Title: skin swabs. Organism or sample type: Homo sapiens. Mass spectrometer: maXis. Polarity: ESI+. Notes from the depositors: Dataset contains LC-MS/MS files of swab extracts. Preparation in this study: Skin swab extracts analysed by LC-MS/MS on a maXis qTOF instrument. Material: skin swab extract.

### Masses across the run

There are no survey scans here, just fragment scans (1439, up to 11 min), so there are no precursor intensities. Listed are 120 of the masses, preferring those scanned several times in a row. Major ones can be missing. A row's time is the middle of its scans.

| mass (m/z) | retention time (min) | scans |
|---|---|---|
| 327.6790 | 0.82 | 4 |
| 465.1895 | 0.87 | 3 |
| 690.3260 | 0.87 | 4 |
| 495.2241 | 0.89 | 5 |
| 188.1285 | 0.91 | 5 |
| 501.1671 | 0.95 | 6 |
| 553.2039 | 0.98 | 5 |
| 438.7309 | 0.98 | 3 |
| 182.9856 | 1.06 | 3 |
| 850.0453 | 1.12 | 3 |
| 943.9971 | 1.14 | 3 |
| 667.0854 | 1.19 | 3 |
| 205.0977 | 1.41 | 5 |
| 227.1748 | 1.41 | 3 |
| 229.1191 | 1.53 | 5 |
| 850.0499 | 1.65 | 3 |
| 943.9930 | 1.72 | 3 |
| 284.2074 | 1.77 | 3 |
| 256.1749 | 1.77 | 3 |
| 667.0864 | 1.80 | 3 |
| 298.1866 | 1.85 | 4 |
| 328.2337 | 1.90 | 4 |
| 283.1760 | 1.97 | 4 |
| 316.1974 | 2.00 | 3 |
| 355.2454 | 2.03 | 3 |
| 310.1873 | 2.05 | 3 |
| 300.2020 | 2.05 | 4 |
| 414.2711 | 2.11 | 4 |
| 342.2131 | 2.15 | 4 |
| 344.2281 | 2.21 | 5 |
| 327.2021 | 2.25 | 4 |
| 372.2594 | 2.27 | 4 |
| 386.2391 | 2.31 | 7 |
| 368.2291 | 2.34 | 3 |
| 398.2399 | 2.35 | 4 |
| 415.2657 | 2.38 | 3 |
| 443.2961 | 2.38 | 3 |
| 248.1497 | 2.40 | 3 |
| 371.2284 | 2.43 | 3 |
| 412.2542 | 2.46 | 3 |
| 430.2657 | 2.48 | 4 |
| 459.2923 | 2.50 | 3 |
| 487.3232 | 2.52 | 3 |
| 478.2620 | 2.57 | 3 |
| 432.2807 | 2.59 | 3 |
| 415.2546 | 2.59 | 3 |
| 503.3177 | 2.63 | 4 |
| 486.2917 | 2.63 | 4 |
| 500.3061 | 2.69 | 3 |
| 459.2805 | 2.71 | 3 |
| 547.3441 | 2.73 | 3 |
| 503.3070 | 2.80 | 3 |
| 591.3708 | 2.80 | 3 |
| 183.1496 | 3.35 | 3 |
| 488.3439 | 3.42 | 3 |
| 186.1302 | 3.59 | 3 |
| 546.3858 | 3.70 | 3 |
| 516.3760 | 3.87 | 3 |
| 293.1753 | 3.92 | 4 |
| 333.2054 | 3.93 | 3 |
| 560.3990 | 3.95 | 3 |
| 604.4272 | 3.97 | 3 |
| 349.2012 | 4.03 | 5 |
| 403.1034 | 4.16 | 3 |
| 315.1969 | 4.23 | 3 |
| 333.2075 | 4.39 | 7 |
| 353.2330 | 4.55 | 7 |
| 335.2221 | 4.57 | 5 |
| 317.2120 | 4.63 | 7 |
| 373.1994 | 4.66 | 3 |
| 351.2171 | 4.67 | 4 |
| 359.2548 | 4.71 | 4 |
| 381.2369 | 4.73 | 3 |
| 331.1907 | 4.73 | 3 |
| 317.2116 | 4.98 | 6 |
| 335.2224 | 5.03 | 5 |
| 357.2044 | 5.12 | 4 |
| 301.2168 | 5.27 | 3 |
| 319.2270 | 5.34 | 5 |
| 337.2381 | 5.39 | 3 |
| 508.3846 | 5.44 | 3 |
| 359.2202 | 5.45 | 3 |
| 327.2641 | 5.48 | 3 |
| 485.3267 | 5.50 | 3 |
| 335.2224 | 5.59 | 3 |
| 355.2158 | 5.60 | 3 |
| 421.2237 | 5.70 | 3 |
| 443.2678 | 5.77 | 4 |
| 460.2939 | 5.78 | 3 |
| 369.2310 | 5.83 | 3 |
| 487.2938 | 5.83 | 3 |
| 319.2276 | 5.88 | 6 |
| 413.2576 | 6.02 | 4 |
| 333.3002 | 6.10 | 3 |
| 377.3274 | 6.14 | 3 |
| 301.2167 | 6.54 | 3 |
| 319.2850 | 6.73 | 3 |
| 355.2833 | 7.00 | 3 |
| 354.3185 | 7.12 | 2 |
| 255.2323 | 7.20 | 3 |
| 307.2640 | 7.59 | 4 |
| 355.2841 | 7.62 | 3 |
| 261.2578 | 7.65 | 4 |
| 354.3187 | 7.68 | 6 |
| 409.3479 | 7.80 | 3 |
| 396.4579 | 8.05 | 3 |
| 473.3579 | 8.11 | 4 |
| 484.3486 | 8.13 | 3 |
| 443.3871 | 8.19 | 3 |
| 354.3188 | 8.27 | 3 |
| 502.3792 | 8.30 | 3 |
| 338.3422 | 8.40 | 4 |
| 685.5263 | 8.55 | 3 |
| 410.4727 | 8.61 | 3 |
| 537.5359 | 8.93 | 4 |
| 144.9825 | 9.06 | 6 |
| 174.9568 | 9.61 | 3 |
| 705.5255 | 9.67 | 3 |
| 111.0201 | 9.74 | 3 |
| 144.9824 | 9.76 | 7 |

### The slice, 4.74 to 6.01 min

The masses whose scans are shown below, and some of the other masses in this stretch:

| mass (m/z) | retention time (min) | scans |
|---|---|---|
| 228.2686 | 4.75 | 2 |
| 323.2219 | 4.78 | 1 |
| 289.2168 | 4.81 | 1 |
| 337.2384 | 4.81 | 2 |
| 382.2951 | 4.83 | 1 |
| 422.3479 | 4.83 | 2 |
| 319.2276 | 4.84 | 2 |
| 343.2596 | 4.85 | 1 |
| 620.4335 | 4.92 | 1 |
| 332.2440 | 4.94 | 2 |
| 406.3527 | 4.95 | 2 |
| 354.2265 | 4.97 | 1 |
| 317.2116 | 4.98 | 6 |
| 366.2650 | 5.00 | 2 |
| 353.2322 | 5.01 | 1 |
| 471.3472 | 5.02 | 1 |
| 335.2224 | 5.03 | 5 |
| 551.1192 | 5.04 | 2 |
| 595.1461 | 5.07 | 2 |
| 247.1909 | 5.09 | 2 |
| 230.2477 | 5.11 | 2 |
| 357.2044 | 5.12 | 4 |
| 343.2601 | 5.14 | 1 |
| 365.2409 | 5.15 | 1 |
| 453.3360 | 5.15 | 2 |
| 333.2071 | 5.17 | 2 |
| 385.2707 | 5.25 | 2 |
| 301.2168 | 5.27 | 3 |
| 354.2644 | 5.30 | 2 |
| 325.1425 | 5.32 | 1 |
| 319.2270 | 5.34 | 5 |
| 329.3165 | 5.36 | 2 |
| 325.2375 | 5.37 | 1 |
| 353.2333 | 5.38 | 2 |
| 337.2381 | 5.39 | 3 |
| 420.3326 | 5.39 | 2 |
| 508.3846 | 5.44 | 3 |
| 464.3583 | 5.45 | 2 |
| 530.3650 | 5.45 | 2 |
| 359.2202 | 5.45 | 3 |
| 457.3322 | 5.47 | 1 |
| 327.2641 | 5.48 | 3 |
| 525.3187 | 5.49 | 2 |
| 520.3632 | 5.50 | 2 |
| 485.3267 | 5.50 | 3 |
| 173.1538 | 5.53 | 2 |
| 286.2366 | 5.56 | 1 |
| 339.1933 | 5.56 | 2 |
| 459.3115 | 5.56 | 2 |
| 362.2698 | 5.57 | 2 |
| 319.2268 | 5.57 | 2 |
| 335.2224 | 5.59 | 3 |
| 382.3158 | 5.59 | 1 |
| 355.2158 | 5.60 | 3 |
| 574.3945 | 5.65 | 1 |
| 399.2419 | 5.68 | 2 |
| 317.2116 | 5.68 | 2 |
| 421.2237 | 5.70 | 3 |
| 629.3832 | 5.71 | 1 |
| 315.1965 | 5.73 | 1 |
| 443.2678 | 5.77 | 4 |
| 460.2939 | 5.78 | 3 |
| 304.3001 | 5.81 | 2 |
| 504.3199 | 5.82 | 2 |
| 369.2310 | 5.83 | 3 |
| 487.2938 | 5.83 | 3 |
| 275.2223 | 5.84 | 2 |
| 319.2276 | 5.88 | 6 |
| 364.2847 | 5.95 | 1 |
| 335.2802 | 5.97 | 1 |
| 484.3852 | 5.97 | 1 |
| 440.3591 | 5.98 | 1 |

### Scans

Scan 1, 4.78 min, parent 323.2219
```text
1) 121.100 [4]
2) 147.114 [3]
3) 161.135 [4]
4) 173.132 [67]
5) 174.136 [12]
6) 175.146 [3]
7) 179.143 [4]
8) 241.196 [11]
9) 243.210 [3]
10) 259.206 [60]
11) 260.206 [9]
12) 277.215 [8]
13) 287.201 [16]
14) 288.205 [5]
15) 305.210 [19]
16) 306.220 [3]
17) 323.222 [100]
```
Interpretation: Composition C19H31O4+; not identified further.
Assigned peaks: 121.100: C9H13+; 173.132: C13H17+ (C6H14O4 lost); 175.146: C13H19+ (C6H12O4 lost); 179.143: C12H19O+ (C7H12O3 lost); 241.196: C18H25+; 243.210: C18H27+ (CH4O4 lost); 259.206: C18H27O+ (CH2O2 + H2O lost); 277.215: C18H29O2+ (CH2O2 lost); 287.201: C19H27O2+ (2 H2O lost); 305.210: C19H29O3+ (H2O lost); 323.222: C19H31O4+ (precursor)

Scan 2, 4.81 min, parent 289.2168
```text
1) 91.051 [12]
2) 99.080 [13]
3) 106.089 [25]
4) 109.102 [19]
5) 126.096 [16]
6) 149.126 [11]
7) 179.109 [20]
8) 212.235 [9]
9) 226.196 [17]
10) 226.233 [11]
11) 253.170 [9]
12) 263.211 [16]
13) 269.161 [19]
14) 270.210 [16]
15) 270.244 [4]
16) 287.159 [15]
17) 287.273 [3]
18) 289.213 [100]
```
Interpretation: Ion formula probably C19H29O2+. Possibly formed in the source.

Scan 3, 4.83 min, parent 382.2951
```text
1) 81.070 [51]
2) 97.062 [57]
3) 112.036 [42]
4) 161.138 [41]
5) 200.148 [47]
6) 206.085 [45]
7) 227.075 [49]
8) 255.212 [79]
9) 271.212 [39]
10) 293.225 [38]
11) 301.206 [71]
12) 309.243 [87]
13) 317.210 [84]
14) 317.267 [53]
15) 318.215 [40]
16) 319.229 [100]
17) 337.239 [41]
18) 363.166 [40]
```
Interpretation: Ion formula probably C22H40NO4+.

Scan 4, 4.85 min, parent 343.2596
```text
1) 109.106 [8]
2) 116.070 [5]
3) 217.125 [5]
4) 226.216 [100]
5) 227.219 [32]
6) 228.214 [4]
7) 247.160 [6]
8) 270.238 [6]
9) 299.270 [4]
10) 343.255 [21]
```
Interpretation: Ion formula probably C18H35N2O4+.
Assigned peaks: 116.070: C5H10NO2+; 226.216: C14H28NO+ (C4H7NO3 lost); 299.270: C17H35N2O2+ (CO2 lost); 343.255: C18H35N2O4+ (precursor)
Possible structures for C18H34N2O4 [M+H]+ (probability): 2-[2-(dodecanoylamino)ethylamino]-4-oxobutanoic acid, CCCCCCCCCCCC(=O)NCCNC(CC=O)C(=O)O: 28%; other: 72%

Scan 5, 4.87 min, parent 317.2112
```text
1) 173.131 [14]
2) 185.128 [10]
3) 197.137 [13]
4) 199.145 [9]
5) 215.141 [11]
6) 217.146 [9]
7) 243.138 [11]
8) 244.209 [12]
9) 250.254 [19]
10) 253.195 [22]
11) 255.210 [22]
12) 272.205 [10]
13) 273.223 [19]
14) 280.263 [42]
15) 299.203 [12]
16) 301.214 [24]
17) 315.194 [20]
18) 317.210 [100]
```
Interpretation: Ion C20H29O3+, likely [M+H]+ of C20H28O3; structure open.

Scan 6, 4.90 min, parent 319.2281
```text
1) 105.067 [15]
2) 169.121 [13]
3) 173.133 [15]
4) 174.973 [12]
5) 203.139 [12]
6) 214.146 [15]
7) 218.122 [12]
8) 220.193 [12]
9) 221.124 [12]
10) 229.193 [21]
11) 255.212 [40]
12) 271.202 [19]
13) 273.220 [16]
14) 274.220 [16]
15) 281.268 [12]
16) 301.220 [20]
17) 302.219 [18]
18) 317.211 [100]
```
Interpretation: Ion formula probably C20H31O3+.

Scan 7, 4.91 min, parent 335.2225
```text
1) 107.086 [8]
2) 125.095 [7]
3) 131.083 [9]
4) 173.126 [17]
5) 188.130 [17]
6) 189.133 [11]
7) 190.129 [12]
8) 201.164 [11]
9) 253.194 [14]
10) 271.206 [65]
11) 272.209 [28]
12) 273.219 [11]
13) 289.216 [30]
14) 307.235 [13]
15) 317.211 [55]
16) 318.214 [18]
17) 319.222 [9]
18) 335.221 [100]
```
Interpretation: Ion C20H31O4+, likely [M+H]+ of C20H30O4; structure open.
Assigned peaks: 107.086: C8H11+; 125.095: C8H13O+; 201.164: C15H21+ (C5H10O4 lost); 253.194: C19H25+; 271.206: C19H27O+ (CH2O2 + H2O lost); 273.219: C19H29O+ (CH2O3 lost); 289.216: C19H29O2+ (CH2O2 lost); 317.211: C20H29O3+ (H2O lost); 335.221: C20H31O4+ (precursor)

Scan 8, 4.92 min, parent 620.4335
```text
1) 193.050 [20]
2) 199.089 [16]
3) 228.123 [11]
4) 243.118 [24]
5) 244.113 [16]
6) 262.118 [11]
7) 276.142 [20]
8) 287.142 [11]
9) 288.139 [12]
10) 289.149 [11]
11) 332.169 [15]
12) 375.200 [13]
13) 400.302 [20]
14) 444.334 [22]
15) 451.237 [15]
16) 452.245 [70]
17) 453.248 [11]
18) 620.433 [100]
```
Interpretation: Ranked ion formulas (unconfirmed): C32H63NO8P+ 0.08.

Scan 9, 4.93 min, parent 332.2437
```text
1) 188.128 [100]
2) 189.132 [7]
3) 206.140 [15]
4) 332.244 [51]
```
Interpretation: Ion C17H34NO5+, likely [M+H]+ of C17H33NO5; structure open.
Assigned peaks: 188.128: C9H18NO3+ (C8H16O2 lost); 206.140: C9H20NO4+ (C8H14O lost); 332.244: C17H34NO5+ (precursor)
Possible structures for C17H33NO5 [M+H]+ (probability): CCCCCCCC(=O)OCCCNC(=O)C(O)C(C)(C)CO (in silico): 18%; other: 82%

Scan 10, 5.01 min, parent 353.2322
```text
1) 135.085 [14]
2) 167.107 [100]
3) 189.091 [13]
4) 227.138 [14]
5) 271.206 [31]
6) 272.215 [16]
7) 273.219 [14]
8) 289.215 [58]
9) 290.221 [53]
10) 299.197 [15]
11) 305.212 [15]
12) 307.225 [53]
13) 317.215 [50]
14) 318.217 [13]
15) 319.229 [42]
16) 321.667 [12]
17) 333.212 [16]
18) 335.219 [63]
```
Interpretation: Composition C20H33O5+; not identified further.
Assigned peaks: 167.107: C10H15O2+ (C10H18O3 lost); 189.091: C12H13O2+; 271.206: C19H27O+; 273.219: C19H29O+ (CH4O4 lost); 289.215: C19H29O2+ (CH2O2 + H2O lost); 299.197: C20H27O2+ (3 H2O lost); 305.212: C19H29O3+ (CH4O2 lost); 307.225: C19H31O3+ (CH2O2 lost); 335.219: C20H31O4+ (H2O lost)

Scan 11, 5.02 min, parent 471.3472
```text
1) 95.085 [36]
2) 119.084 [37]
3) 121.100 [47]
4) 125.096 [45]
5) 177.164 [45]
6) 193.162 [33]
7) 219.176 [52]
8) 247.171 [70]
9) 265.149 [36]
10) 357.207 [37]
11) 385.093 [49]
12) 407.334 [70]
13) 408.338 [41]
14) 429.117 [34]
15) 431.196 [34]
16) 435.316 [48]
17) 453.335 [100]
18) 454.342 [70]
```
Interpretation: Composition C30H47O4+; not identified further.
Assigned peaks: 95.085: C7H11+; 119.084: C9H11+; 121.100: C9H13+; 125.096: C8H13O+; 177.164: C13H21+; 219.176: C15H23O+; 247.171: C16H23O2+; 357.207: C22H29O4+ (C8H18 lost); 407.334: C29H43O+ (CH2O2 + H2O lost); 453.335: C30H45O3+ (H2O lost)

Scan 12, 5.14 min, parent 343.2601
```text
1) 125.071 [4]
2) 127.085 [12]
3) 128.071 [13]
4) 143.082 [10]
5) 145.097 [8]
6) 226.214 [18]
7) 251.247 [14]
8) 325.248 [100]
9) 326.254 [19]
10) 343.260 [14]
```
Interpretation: Ion formula probably C18H35N2O4+.
Assigned peaks: 125.071: C6H9N2O+; 127.085: C6H11N2O+; 128.071: C6H10NO2+; 143.082: C6H11N2O2+; 145.097: C6H13N2O2+ (C12H22O2 lost); 226.214: C14H28NO+ (C4H7NO3 lost); 251.247: C16H31N2+ (C2H4O4 lost); 325.248: C18H33N2O3+ (H2O lost); 343.260: C18H35N2O4+ (precursor)

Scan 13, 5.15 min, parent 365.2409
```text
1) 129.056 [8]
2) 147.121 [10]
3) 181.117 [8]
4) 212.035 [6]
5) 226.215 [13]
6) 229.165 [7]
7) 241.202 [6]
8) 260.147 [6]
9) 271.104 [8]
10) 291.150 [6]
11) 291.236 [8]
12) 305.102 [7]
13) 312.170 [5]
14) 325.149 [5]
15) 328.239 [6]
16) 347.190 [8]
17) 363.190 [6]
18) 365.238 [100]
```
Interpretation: Ion formula probably C18H34N2NaO4+. Another ion of the same compound would help confirm this.

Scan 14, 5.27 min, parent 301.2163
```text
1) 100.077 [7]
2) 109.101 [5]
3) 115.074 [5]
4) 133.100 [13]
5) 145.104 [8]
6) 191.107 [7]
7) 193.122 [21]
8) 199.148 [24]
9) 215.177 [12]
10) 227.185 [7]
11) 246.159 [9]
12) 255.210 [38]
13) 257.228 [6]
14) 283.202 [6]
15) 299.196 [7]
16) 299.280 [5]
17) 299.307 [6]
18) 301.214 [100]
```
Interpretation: Composition C20H29O2+; not identified further.
Assigned peaks: 109.101: C8H13+ (C12H16O2 lost); 115.074: C6H11O2+ (C14H18 lost); 133.100: C10H13+ (C10H16O2 lost); 191.107: C12H15O2+ (C8H14 lost); 193.122: C12H17O2+ (C8H12 lost); 199.148: C15H19+ (C5H10O2 lost); 215.177: C16H23+ (C4H6O2 lost); 255.210: C19H27+ (CH2O2 lost); 257.228: C19H29+ (CO2 lost); 283.202: C20H27O+ (H2O lost); 301.214: C20H29O2+ (precursor)

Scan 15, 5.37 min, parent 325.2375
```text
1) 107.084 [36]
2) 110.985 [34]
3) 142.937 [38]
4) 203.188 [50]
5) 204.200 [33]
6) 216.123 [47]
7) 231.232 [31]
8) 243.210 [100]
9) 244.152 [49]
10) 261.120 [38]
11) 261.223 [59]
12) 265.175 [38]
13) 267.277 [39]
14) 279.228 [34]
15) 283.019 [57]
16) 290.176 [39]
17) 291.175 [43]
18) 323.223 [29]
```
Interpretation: Ion formula probably C19H33O4+.

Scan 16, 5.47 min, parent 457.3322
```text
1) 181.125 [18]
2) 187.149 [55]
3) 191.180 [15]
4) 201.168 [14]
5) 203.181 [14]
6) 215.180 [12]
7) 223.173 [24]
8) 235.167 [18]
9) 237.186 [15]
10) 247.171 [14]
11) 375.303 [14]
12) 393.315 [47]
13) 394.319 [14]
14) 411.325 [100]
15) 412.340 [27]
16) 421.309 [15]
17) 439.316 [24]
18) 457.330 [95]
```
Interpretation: Composition C29H45O4+; not identified further.
Assigned peaks: 187.149: C14H19+; 191.180: C14H23+; 203.181: C15H23+; 215.180: C16H23+; 235.167: C15H23O2+; 237.186: C15H25O2+; 247.171: C16H23O2+; 375.303: C28H39+; 393.315: C28H41O+ (CH2O2 + H2O lost); 411.325: C28H43O2+ (CH2O2 lost); 421.309: C29H41O2+ (2 H2O lost); 439.316: C29H43O3+ (H2O lost); 457.330: C29H45O4+ (precursor)

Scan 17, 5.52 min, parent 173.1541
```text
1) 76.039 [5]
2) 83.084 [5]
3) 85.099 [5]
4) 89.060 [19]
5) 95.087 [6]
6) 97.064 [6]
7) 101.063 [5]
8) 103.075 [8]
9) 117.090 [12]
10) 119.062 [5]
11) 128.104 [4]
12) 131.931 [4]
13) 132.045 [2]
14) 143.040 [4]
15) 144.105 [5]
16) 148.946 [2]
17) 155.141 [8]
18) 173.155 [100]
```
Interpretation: Ion C10H21O2+, likely [M+H]+ of C10H20O2; structure open.
Assigned peaks: 83.084: C6H11+ (C4H10O2 lost); 95.087: C7H11+; 103.075: C5H11O2+ (C5H10 lost); 117.090: C6H13O2+ (C4H8 lost); 173.155: C10H21O2+ (precursor)
Possible structures for C10H20O2 [M+H]+ (probability): Methyl nonanoate, CCCCCCCCC(=O)OC: 38%; Capric acid, CCCCCCCCCC(=O)O: 29%; other: 33%

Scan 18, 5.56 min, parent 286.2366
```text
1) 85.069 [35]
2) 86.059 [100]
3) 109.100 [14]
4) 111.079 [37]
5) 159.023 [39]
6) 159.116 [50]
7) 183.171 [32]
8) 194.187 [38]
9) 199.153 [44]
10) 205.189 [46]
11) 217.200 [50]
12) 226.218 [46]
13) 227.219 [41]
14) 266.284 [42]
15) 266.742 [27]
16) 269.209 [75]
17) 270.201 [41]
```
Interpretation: Ion formula probably C16H32NO3+. Much of the strong signal is not assigned to this ion.

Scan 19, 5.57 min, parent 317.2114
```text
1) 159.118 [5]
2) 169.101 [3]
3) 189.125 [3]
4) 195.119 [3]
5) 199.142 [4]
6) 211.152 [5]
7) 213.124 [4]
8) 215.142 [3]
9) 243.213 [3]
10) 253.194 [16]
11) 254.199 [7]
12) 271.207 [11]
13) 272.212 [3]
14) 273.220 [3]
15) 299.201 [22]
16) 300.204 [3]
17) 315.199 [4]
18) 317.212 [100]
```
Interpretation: Composition C20H29O3+; not identified further.
Assigned peaks: 159.118: C12H15+ (C8H14O3 lost); 169.101: C13H13+ (C7H16O3 lost); 189.125: C13H17O+ (C7H12O2 lost); 215.142: C15H19O+ (C5H10O2 lost); 243.213: C18H27+ (C2H2O3 lost); 253.194: C19H25+ (CH2O2 + H2O lost); 271.207: C19H27O+ (CH2O2 lost); 273.220: C19H29O+ (CO2 lost); 299.201: C20H27O2+ (H2O lost); 317.212: C20H29O3+ (precursor)

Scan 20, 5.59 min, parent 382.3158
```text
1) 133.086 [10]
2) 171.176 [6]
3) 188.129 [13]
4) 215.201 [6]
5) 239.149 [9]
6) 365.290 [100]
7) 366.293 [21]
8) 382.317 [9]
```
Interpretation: Ion C19H44NO6+, likely [M+NH4]+ of C19H40O6; structure open. Likely class: Organooxygen compounds.
Assigned peaks: 133.086: C6H13O3+; 171.176: C11H23O+; 188.129: C9H18NO3+; 239.149: C10H23O6+ (C9H21N lost); 365.290: C19H41O6+ (NH3 lost); 382.317: C19H44NO6+ (precursor)
Possible structures for C19H40O6 [M+NH4]+ (probability): CC(C)CCCCCCOCCOCCOCCOCCOCCO: 9%; 3,6,9,12,15-Pentaoxatetracosan-1-ol, CCCCCCCCCOCCOCCOCCOCCOCCO: 6%; CCC(C)CCCCCOCCOCCOCCOCCOCCO: 6%; other: 79%

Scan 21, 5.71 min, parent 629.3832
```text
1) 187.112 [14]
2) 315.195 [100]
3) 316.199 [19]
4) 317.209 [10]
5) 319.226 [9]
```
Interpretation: Composition C40H53O6+; not identified further. Likely class: Prenol lipids.
Assigned peaks: 187.112: C13H15O+; 315.195: C20H27O3+; 317.209: C20H29O3+; 319.226: C20H31O3+

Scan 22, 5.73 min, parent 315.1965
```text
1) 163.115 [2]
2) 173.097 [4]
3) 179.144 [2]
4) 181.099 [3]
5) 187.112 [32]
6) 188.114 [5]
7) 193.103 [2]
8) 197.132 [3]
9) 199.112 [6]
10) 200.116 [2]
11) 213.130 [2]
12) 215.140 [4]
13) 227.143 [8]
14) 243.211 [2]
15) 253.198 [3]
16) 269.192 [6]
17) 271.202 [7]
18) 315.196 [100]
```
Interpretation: Tentatively CC(C)c1ccc2c(c1)C(=O)CC1C(C)(C(=O)O)CCCC21C or a related isomer (C20H26O3, [M+H]+).
Assigned peaks: 173.097: C12H13O+ (C8H14O2 lost); 179.144: C12H19O+ (C8H8O2 lost); 181.099: C14H13+ (C6H14O3 lost); 187.112: C13H15O+ (C7H12O2 lost); 197.132: C15H17+ (C5H10O3 lost); 199.112: C14H15O+ (C6H12O2 lost); 227.143: C16H19O+ (C4H8O2 lost); 243.211: C18H27+ (C2O3 lost); 253.198: C19H25+ (CH2O3 lost); 269.192: C19H25O+ (CH2O2 lost); 271.202: C19H27O+ (CO2 lost); 315.196: C20H27O3+ (precursor)
Possible structures for C20H26O3 [M+H]+ (probability): CC(C)c1ccc2c(c1)C(=O)CC1C(C)(C(=O)O)CCCC21C: 43%; CC(C)c1ccc2c(c1)C(=O)C(O)C1C(C)(C=O)CCCC21C: 8%; CC(C)c1ccc2c(c1)C(=O)CC1C(C)(C)CCCC21C(=O)O: 3%; other: 46%

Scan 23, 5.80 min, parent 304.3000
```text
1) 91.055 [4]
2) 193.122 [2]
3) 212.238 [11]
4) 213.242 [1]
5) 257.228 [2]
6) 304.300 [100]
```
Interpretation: Composition C21H38N+; not identified further. Likely class: Benzene and substituted derivatives.
Assigned peaks: 91.055: C7H7+; 212.238: C14H30N+ (C7H8 lost); 304.300: C21H38N+ (precursor)

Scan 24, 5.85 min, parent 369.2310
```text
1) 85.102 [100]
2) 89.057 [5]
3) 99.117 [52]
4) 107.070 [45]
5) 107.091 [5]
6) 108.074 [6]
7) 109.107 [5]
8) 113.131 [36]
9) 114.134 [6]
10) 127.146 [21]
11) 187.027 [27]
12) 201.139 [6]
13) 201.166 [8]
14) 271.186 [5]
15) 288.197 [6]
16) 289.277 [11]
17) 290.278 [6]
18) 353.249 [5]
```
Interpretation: Ion C17H37O6S+, likely [M+H]+ of C17H36O6S; structure open. Likely class: Organic sulfuric acids and derivatives.
Assigned peaks: 85.102: C6H13+; 99.117: C7H15+; 107.070: C4H11O3+; 113.131: C8H17+; 127.146: C9H19+; 187.027: C4H11O6S+ (C13H26 lost)
Possible structures for C17H36O6S [M+H]+ (probability): 2-(2-tridecoxyethoxy)ethyl hydrogen sulfate, CCCCCCCCCCCCCOCCOCCOS(=O)(=O)O: 27%; 2-(2-tridecan-2-yloxyethoxy)ethyl hydrogen sulfate, CCCCCCCCCCCC(C)OCCOCCOS(=O)(=O)O: 7%; other: 66%

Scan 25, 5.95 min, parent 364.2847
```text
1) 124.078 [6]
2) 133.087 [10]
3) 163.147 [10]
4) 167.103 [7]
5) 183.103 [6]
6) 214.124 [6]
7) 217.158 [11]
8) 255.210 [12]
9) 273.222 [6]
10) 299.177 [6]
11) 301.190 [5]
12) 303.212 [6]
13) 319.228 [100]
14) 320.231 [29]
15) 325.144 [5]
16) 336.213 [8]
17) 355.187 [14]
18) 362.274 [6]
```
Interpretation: Ranked ion formulas (unconfirmed): C22H38NO3+ 0.75. The first would be C22H37NO3 as [M+H]+. Assuming C22H38NO3+: fragments: 319.228 C20H31O3+, 273.222 C19H29O+, 255.210 C19H27+, 217.158 C15H21O+, 183.103 C10H15O3+, 163.147 C12H19+. Neutral losses: C2H7N to 319.228.

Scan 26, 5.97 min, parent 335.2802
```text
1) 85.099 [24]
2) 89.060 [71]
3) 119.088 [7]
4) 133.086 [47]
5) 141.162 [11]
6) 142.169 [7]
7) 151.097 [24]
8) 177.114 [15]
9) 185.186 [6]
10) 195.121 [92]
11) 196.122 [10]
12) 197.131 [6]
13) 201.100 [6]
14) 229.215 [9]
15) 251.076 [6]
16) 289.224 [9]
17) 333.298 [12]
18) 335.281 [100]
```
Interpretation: Tentatively 2-[2-[2-(2-decoxyethoxy)ethoxy]ethoxy]ethanol, CCCCCCCCCCOCCOCCOCCOCCO or a related isomer (C18H38O5, [M+H]+). Likely class: Organooxygen compounds.
Assigned peaks: 85.099: C6H13+; 141.162: C10H21+ (C8H18O5 lost); 151.097: C6H15O4+ (C12H24O lost); 195.121: C8H19O5+ (C10H20 lost); 229.215: C14H29O2+ (C4H10O3 lost); 335.281: C18H39O5+ (precursor)

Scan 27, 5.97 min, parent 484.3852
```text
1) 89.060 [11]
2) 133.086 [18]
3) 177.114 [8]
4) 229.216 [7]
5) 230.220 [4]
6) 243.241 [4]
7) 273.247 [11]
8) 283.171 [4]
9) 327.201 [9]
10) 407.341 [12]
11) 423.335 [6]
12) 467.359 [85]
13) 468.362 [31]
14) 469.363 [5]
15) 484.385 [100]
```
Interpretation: Tentatively CCCCCCCCCCOCCOCCOCCOCCOCCOCCOCCO or a related isomer (C24H50O8, [M+NH4]+). Likely class: Organooxygen compounds.
Assigned peaks: 89.060: C4H9O2+; 133.086: C6H13O3+; 229.216: C14H29O2+; 327.201: C14H31O8+ (C10H23N lost); 407.341: C22H47O6+ (C2H7NO2 lost); 423.335: C22H47O7+ (C2H7NO lost); 467.359: C24H51O8+ (NH3 lost); 484.385: C24H54NO8+ (precursor)

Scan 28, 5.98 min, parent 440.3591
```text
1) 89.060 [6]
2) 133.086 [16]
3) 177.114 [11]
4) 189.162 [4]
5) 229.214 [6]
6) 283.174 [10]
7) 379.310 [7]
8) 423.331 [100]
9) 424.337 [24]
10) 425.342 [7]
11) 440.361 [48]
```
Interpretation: Tentatively CCCCCCCCCCOCCOCCOCCOCCOCCOCCO or a related isomer (C22H46O7, [M+NH4]+). Likely class: Organooxygen compounds.
Assigned peaks: 89.060: C4H9O2+; 133.086: C6H13O3+; 189.162: C14H21+; 229.214: C14H29O2+; 283.174: C12H27O7+ (C10H23N lost); 423.331: C22H47O7+ (NH3 lost); 440.361: C22H50NO7+ (precursor)

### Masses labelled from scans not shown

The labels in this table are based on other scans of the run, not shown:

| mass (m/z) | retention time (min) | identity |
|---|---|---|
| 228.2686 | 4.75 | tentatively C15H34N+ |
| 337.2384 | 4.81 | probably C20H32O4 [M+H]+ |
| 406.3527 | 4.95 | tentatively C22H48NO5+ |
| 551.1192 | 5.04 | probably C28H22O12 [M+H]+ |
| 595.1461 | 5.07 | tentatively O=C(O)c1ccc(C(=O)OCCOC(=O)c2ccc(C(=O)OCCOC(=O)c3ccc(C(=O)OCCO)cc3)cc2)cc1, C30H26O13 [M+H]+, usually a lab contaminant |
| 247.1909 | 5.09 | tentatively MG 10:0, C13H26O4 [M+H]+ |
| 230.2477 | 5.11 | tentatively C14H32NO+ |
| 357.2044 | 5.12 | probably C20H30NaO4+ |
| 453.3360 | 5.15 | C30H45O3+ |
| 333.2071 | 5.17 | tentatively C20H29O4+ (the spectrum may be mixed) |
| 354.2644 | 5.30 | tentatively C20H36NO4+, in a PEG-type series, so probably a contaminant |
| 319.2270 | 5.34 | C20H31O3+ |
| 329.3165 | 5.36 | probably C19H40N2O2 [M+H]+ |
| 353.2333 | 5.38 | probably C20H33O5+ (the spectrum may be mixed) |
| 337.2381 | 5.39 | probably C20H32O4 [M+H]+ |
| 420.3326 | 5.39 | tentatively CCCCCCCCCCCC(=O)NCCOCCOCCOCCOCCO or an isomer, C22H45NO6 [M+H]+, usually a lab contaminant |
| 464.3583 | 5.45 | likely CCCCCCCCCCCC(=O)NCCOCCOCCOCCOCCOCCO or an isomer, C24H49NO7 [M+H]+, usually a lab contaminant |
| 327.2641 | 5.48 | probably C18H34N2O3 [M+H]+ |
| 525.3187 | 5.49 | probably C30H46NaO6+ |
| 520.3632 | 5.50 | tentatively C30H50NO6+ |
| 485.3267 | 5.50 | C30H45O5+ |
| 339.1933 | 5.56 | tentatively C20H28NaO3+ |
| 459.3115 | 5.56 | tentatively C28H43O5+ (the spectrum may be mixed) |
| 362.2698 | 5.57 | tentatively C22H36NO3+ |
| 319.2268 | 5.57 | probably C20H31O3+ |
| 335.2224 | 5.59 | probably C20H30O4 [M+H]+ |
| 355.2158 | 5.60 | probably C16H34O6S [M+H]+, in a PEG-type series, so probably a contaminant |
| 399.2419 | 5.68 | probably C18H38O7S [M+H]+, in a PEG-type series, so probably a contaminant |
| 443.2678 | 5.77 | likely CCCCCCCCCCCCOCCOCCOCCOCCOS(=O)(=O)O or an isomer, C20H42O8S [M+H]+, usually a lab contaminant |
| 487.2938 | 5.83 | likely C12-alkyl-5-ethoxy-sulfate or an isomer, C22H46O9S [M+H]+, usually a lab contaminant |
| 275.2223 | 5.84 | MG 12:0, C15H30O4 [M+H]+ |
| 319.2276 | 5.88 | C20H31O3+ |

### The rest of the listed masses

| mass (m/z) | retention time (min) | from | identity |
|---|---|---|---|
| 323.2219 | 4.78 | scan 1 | C19H31O4+ |
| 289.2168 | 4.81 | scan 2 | tentatively C19H29O2+ |
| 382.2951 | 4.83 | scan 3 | tentatively C22H40NO4+ |
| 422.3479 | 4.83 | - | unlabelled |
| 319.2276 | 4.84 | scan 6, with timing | probably [M+H-H2O]+ of the molecule that gives 337.2384 (C20H32O4) |
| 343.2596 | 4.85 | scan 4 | tentatively C18H35N2O4+ |
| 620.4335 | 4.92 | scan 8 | unlabelled |
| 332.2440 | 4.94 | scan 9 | probably C17H33NO5 [M+H]+ |
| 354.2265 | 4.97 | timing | probably [M+Na]+ of the molecule that gives 332.2440 (C17H33NO5) |
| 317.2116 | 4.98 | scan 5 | probably C20H28O3 [M+H]+ |
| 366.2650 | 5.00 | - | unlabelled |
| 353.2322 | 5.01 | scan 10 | C20H33O5+ |
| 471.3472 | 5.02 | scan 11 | C30H47O4+ |
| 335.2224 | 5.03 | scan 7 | probably C20H30O4 [M+H]+ |
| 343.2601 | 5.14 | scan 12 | tentatively C18H35N2O4+ |
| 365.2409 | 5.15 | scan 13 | tentatively C18H34N2NaO4+ |
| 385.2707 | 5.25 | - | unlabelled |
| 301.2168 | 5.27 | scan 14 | C20H29O2+ |
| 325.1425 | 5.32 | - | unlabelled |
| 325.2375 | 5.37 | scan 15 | tentatively C19H33O4+ |
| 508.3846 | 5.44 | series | probably an ethoxylated polymer, in a series 44.026 Da apart in neutral mass |
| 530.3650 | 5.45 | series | probably an ethoxylated polymer, in a series 44.026 Da apart in neutral mass |
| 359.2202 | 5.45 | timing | probably [M+Na]+ of the molecule that gives 337.2381 (C20H32O4) |
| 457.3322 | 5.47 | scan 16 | C29H45O4+ |
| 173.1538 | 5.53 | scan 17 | probably C10H20O2 [M+H]+ |
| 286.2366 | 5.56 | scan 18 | tentatively C16H32NO3+ (the spectrum may be mixed) |
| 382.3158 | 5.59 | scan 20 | probably C19H40O6 [M+NH4]+ |
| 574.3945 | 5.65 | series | probably an ethoxylated polymer, in a series 44.026 Da apart in neutral mass |
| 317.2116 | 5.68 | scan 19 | C20H29O3+ |
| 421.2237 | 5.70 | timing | probably [M+Na]+ of the molecule that gives 399.2419 (C18H38O7S), in a PEG-type series, so probably a contaminant |
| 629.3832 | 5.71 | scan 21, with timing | probably [2M+H]+ of the molecule that gives 315.1965 (tentatively CC(C)c1ccc2c(c1)C(=O)CC1C(C)(C(=O)O)CCCC21C or an isomer) |
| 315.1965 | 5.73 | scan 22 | tentatively CC(C)c1ccc2c(c1)C(=O)CC1C(C)(C(=O)O)CCCC21C or an isomer, C20H26O3 [M+H]+ |
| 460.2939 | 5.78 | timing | probably [M+NH4]+ of the molecule that gives 443.2678 (likely CCCCCCCCCCCCOCCOCCOCCOCCOS(=O)(=O)O or an isomer), usually a lab contaminant |
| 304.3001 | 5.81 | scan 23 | C21H38N+ |
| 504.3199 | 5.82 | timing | probably [M+NH4]+ of the molecule that gives 487.2938 (likely C12-alkyl-5-ethoxy-sulfate or an isomer), usually a lab contaminant |
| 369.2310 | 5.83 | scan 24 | probably C17H36O6S [M+H]+, in a PEG-type series, so probably a contaminant |
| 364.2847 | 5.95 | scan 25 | unlabelled |
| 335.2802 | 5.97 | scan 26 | tentatively 2-[2-[2-(2-decoxyethoxy)ethoxy]ethoxy]ethanol or an isomer, C18H38O5 [M+H]+, usually a lab contaminant |
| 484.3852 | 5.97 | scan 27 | tentatively CCCCCCCCCCOCCOCCOCCOCCOCCOCCOCCO or an isomer, C24H50O8 [M+NH4]+, usually a lab contaminant |
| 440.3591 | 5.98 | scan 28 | tentatively CCCCCCCCCCOCCOCCOCCOCCOCCOCCO or an isomer, C22H46O7 [M+NH4]+, usually a lab contaminant |

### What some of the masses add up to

- At 4.81 min, 2 masses probably come from one molecule, C20H32O4: 337.2384 [M+H]+ and 319.2276 [M+H-H2O]+.
- At 4.94 min, 2 masses probably come from one molecule, C17H33NO5: 332.2440 [M+H]+ and 354.2265 [M+Na]+.
- At 5.39 min, 2 masses probably come from one molecule, C20H32O4: 337.2381 [M+H]+ and 359.2202 [M+Na]+.
- At 5.68 min, 2 masses probably come from one molecule, C18H38O7S, in a PEG-type series, so probably a contaminant: 399.2419 [M+H]+ and 421.2237 [M+Na]+.
- At 5.73 min, 2 masses probably come from one molecule, tentatively CC(C)c1ccc2c(c1)C(=O)CC1C(C)(C(=O)O)CCCC21C or an isomer (C20H26O3): 315.1965 [M+H]+ and 629.3832 [2M+H]+.
- At 5.77 min, 2 masses probably come from one molecule, likely CCCCCCCCCCCCOCCOCCOCCOCCOS(=O)(=O)O or an isomer (C20H42O8S), usually a lab contaminant: 443.2678 [M+H]+ and 460.2939 [M+NH4]+.
- At 5.83 min, 2 masses probably come from one molecule, likely C12-alkyl-5-ethoxy-sulfate or an isomer (C22H46O9S), usually a lab contaminant: 487.2938 [M+H]+ and 504.3199 [M+NH4]+.